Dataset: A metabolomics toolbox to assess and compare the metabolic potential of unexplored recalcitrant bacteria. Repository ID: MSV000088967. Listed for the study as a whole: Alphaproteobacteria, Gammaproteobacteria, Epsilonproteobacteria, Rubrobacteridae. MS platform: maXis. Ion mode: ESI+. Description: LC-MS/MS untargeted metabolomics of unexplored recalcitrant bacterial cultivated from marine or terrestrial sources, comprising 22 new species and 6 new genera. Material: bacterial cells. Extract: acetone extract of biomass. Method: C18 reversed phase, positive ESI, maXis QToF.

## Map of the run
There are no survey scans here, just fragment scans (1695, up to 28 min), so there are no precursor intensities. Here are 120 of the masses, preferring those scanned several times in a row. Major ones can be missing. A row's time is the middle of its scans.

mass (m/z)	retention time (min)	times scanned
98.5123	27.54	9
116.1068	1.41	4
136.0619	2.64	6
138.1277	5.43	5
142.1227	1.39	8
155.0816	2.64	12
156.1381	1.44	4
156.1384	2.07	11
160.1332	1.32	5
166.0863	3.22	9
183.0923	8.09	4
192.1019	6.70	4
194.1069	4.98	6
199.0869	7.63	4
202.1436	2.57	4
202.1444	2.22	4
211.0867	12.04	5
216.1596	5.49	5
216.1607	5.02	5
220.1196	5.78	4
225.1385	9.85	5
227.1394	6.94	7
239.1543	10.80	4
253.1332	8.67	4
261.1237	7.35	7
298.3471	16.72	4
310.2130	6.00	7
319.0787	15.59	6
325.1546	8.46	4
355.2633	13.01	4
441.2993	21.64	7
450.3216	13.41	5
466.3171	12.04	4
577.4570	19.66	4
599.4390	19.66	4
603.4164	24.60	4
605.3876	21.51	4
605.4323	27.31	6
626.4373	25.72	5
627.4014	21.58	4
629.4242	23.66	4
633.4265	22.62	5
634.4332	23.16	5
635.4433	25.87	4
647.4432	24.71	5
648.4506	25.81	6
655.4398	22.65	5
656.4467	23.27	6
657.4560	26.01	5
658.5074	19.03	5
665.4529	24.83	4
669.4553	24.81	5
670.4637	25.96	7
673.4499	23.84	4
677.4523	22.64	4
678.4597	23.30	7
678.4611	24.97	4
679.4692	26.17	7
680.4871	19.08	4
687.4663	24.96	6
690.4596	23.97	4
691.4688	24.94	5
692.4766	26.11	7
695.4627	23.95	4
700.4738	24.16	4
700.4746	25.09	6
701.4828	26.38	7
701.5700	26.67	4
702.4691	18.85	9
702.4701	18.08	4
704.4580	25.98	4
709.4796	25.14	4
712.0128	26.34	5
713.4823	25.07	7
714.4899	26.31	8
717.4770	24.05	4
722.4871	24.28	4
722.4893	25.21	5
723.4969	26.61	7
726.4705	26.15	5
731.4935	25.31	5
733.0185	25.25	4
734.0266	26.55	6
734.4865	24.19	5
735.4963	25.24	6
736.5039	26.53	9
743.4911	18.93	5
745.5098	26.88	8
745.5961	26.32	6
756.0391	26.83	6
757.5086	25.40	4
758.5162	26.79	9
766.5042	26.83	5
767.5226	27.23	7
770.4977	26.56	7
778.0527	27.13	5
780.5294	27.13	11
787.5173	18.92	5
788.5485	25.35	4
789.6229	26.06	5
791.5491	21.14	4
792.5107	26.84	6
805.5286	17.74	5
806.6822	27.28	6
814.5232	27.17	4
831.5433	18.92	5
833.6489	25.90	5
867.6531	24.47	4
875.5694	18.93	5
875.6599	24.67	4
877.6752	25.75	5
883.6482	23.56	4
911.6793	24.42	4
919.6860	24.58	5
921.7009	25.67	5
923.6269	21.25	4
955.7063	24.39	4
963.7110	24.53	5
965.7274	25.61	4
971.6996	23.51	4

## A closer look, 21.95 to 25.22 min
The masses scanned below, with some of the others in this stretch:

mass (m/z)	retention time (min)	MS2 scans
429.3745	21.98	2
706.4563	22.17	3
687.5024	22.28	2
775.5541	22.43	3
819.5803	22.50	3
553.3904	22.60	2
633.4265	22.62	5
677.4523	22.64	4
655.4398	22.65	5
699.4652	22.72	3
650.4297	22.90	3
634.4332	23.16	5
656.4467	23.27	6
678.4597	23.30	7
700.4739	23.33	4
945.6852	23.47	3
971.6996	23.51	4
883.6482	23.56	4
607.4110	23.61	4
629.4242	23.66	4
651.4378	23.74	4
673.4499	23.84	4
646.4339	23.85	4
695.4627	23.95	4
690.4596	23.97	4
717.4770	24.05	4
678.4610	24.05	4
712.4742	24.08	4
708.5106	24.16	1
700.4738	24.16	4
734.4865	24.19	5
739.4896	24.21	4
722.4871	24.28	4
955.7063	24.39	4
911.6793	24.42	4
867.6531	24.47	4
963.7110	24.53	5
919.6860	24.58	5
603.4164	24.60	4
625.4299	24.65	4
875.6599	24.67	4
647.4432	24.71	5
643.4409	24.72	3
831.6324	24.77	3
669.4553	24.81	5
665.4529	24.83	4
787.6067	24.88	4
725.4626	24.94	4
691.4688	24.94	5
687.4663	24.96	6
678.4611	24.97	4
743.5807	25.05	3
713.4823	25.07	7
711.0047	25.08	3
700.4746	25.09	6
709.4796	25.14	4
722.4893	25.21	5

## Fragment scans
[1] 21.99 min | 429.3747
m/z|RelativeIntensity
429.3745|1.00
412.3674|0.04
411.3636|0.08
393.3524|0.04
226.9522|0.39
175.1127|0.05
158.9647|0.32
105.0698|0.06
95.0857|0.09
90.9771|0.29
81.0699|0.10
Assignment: Ion formula probably C29H49O2+.

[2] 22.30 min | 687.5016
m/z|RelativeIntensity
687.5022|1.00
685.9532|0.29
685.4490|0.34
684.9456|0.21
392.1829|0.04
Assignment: Likely inorganic or metal-containing ion. (p = 0.80)

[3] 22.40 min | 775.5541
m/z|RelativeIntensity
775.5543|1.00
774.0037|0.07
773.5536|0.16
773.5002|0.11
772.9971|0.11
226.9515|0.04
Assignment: Ion formula probably C40H80NaO12+. This ion alone may not settle the call.

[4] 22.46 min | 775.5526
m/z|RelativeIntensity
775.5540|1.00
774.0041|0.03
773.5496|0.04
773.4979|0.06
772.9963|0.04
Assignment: Ion formula probably C40H80NaO12+. This ion alone may not settle the call.

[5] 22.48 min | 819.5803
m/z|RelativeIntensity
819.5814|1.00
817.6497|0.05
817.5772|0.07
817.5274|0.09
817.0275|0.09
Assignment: Ion formula probably C42H84NaO13+. This ion alone may not settle the call.

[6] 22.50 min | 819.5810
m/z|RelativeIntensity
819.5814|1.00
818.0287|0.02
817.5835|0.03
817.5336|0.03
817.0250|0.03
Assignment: Ion formula probably C42H84NaO13+. This ion alone may not settle the call.

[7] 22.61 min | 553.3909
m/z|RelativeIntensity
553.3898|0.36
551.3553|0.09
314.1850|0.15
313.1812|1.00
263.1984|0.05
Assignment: Likely formula C30H58O5S ([M+Na]+, ion C30H58NaO5S+). (p = 0.71).
Peaks: 553.3898 C30H58NaO5S+ precursor; 313.1812 C15H30NaO3S+; 263.1984 C15H28NaO2+
Candidates for C30H58O5S [M+Na]+, with the chance of each: 0.37 Didodecyl 3,3'-sulphinylbispropionate, CCCCCCCCCCCCOC(=O)CC[S+]([O-])CCC(=O)OCCCCCCCCCCCC; 0.63 not listed

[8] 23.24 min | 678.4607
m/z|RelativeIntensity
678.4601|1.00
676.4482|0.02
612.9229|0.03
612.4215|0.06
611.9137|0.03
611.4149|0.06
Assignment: Ion formula probably C39H60N5O5+. This scan alone may not settle the call. (p = 0.64).
Peaks: 678.4601 C39H60N5O5+ precursor; 612.4215 C35H56N4O5+•; 611.4149 C35H55N4O5+ (loss of C4H5N)

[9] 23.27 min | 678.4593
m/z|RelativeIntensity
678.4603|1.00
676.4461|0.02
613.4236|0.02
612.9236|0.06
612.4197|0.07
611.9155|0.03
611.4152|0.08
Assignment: Ion formula probably C39H60N5O5+. This scan alone may not settle the call.

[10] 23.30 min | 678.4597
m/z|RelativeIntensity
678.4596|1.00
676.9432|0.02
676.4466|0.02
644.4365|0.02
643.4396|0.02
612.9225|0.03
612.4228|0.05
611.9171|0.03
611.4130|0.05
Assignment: Ion formula probably C39H60N5O5+. This scan alone may not settle the call.

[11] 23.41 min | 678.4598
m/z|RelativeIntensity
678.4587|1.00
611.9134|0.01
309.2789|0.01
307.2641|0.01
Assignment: Ion formula probably C39H60N5O5+. This scan alone may not settle the call. (p = 0.70).
Peaks: 678.4587 C39H60N5O5+ precursor; 309.2789 C20H37O2+; 307.2641 C20H35O2+

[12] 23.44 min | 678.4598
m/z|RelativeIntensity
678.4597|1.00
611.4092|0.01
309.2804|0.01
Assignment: Ion formula probably C39H60N5O5+. This scan alone may not settle the call. (p = 0.70).
Peaks: 678.4597 C39H60N5O5+ precursor; 309.2804 C20H37O2+

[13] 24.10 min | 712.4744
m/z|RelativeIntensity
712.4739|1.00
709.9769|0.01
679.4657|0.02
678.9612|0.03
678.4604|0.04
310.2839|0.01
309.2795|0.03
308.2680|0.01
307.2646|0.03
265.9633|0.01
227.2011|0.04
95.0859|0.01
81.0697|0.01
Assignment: Fragments with one fitting formula: 95.0859 C7H11+, 81.0697 C6H9+. No formula scored well. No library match.

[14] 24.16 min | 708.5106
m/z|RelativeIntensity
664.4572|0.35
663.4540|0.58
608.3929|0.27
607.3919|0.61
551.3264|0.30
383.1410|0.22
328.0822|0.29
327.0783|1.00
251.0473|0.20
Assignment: Precursor loses C2H7N to 663.4540. Tentative formulas, best first: C37H76NO7P2+ 0.32. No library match.

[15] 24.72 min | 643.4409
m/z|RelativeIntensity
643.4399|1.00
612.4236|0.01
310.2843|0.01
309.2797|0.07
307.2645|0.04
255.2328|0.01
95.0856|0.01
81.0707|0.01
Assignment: Fragments with one fitting formula: 95.0856 C7H11+, 81.0707 C6H9+. No formula scored well. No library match.

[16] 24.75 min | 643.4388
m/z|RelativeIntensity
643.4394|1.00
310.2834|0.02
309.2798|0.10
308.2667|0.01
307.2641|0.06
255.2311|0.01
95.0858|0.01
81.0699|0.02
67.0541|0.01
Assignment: Fragments with one fitting formula: 95.0858 C7H11+, 81.0699 C6H9+, 67.0541 C5H7+. No formula scored well. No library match.

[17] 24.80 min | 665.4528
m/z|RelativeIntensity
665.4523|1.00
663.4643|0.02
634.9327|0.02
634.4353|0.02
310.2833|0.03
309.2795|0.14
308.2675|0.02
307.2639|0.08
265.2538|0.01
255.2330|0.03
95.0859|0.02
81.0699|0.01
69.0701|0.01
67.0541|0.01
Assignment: Fragments with one fitting formula: 95.0859 C7H11+, 81.0699 C6H9+, 69.0701 C5H9+, 67.0541 C5H7+. No formula scored well. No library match.

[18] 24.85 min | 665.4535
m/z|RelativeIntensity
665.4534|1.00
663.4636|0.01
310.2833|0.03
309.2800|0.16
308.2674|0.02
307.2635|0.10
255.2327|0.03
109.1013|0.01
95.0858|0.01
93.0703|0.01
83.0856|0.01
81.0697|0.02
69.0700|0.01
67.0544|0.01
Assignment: Fragments with one fitting formula: 95.0858 C7H11+, 93.0703 C7H9+, 83.0856 C6H11+, 81.0697 C6H9+, 69.0700 C5H9+, 67.0544 C5H7+. No formula scored well. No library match.

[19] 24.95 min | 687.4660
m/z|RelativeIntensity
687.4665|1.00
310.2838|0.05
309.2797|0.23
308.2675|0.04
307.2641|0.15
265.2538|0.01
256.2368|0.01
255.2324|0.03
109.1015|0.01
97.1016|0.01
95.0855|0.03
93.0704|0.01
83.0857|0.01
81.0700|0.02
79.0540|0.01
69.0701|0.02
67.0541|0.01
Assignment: Fragments with one fitting formula: 109.1015 C8H13+, 95.0855 C7H11+, 83.0857 C6H11+, 81.0700 C6H9+, 69.0701 C5H9+, 67.0541 C5H7+. No formula scored well. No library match.

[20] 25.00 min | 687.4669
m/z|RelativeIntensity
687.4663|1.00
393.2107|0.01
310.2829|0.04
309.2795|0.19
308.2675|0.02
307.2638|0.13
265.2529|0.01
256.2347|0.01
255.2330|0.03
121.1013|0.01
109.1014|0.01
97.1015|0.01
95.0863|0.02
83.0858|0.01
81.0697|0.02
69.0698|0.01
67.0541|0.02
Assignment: Fragments with one fitting formula: 95.0863 C7H11+, 83.0858 C6H11+, 81.0697 C6H9+, 69.0698 C5H9+, 67.0541 C5H7+. No formula scored well. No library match.

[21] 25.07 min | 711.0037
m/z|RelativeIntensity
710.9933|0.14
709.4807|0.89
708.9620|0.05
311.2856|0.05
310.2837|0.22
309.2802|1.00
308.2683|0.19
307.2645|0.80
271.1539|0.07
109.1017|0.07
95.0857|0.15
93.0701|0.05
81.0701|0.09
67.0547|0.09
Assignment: Fragments with one fitting formula: 109.1017 C8H13+, 95.0857 C7H11+, 93.0701 C7H9+, 81.0701 C6H9+, 67.0547 C5H7+. No formula scored well. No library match.

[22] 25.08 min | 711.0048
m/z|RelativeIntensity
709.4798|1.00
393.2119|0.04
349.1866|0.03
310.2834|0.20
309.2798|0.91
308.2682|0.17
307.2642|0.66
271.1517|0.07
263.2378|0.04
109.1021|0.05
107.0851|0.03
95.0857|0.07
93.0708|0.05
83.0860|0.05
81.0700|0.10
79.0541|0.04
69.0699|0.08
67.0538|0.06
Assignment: Fragments with one fitting formula: 95.0857 C7H11+, 83.0860 C6H11+, 81.0700 C6H9+, 69.0699 C5H9+, 67.0538 C5H7+. No formula scored well. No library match.

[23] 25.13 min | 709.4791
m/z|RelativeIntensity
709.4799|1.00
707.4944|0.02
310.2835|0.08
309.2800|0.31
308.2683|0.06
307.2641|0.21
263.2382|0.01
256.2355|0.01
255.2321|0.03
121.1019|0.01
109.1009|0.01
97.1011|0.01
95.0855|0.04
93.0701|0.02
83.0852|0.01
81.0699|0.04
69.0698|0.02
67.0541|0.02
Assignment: Fragments with one fitting formula: 95.0855 C7H11+, 93.0701 C7H9+, 81.0699 C6H9+, 69.0698 C5H9+. No formula scored well. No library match.

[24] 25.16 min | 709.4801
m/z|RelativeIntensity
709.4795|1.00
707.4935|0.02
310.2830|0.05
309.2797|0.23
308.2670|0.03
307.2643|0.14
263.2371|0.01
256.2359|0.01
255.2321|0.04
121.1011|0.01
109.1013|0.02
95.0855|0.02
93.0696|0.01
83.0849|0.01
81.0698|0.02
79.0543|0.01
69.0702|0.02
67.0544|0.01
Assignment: Fragments with one fitting formula: 109.1013 C8H13+, 95.0855 C7H11+, 81.0698 C6H9+, 69.0702 C5H9+, 67.0544 C5H7+. No formula scored well. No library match.

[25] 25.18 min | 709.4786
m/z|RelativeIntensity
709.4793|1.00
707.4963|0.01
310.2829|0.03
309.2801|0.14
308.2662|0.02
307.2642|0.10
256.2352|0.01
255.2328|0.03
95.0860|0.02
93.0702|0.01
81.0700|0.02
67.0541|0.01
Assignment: Fragments with one fitting formula: 95.0860 C7H11+, 93.0702 C7H9+, 81.0700 C6H9+, 67.0541 C5H7+. No formula scored well. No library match.

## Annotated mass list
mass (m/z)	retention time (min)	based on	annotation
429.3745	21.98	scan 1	tentatively C29H49O2+
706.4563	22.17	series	likely a PEG-type polymer or detergent, one of a series 44.026 Da apart in neutral mass
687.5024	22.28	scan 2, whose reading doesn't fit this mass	not assigned
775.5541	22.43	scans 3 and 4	tentatively C40H80NaO12+
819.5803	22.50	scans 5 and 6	tentatively C42H84NaO13+
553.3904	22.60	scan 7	probably C30H58O5S [M+Na]+
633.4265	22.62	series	likely a PEG-type polymer or detergent, one of a series 44.026 Da apart in neutral mass
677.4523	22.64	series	likely a PEG-type polymer or detergent, one of a series 44.026 Da apart in neutral mass
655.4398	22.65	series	likely a PEG-type polymer or detergent, one of a series 44.026 Da apart in neutral mass
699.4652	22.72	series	likely a PEG-type polymer or detergent, one of a series 44.026 Da apart in neutral mass
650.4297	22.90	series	likely a PEG-type polymer or detergent, one of a series 44.026 Da apart in neutral mass
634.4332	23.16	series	likely a PEG-type polymer or detergent, one of a series 44.026 Da apart in neutral mass
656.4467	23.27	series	likely a PEG-type polymer or detergent, one of a series 44.026 Da apart in neutral mass
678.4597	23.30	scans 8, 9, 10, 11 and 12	tentatively C39H60N5O5+
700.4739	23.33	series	likely a PEG-type polymer or detergent, one of a series 44.026 Da apart in neutral mass
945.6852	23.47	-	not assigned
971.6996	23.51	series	likely a PEG-type polymer or detergent, one of a series 44.026 Da apart in neutral mass
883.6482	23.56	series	likely a PEG-type polymer or detergent, one of a series 44.026 Da apart in neutral mass
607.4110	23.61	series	likely a PEG-type polymer or detergent, one of a series 44.026 Da apart in neutral mass
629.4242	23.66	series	likely a PEG-type polymer or detergent, one of a series 44.026 Da apart in neutral mass
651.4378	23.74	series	likely a PEG-type polymer or detergent, one of a series 44.026 Da apart in neutral mass
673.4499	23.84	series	likely a PEG-type polymer or detergent, one of a series 44.026 Da apart in neutral mass
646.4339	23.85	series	likely a PEG-type polymer or detergent, one of a series 44.026 Da apart in neutral mass
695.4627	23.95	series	likely a PEG-type polymer or detergent, one of a series 44.026 Da apart in neutral mass
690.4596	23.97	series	likely a PEG-type polymer or detergent, one of a series 44.026 Da apart in neutral mass
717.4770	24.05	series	likely a PEG-type polymer or detergent, one of a series 44.026 Da apart in neutral mass
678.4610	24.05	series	likely a PEG-type polymer or detergent, one of a series 44.026 Da apart in neutral mass
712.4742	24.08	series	likely a PEG-type polymer or detergent, one of a series 44.026 Da apart in neutral mass
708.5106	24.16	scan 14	not assigned
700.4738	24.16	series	likely a PEG-type polymer or detergent, one of a series 44.026 Da apart in neutral mass
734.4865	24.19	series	likely a PEG-type polymer or detergent, one of a series 44.026 Da apart in neutral mass
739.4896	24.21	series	likely a PEG-type polymer or detergent, one of a series 44.026 Da apart in neutral mass
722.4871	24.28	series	likely a PEG-type polymer or detergent, one of a series 44.026 Da apart in neutral mass
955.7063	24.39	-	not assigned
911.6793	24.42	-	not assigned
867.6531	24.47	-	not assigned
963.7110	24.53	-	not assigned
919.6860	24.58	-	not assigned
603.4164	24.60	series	likely a PEG-type polymer or detergent, one of a series 44.026 Da apart in neutral mass
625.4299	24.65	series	likely a PEG-type polymer or detergent, one of a series 44.026 Da apart in neutral mass
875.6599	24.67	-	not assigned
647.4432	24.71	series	likely a PEG-type polymer or detergent, one of a series 44.026 Da apart in neutral mass
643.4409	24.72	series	likely a PEG-type polymer or detergent, one of a series 44.026 Da apart in neutral mass
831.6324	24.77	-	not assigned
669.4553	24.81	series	likely a PEG-type polymer or detergent, one of a series 44.026 Da apart in neutral mass
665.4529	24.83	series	likely a PEG-type polymer or detergent, one of a series 44.026 Da apart in neutral mass
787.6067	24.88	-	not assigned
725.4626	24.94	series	likely a PEG-type polymer or detergent, one of a series 44.026 Da apart in neutral mass
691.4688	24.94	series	likely a PEG-type polymer or detergent, one of a series 44.026 Da apart in neutral mass
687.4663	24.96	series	likely a PEG-type polymer or detergent, one of a series 44.026 Da apart in neutral mass
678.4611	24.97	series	likely a PEG-type polymer or detergent, one of a series 44.026 Da apart in neutral mass
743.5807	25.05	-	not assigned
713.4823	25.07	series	likely a PEG-type polymer or detergent, one of a series 44.026 Da apart in neutral mass
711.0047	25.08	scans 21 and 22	not assigned
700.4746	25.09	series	likely a PEG-type polymer or detergent, one of a series 44.026 Da apart in neutral mass
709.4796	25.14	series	likely a PEG-type polymer or detergent, one of a series 44.026 Da apart in neutral mass
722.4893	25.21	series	likely a PEG-type polymer or detergent, one of a series 44.026 Da apart in neutral mass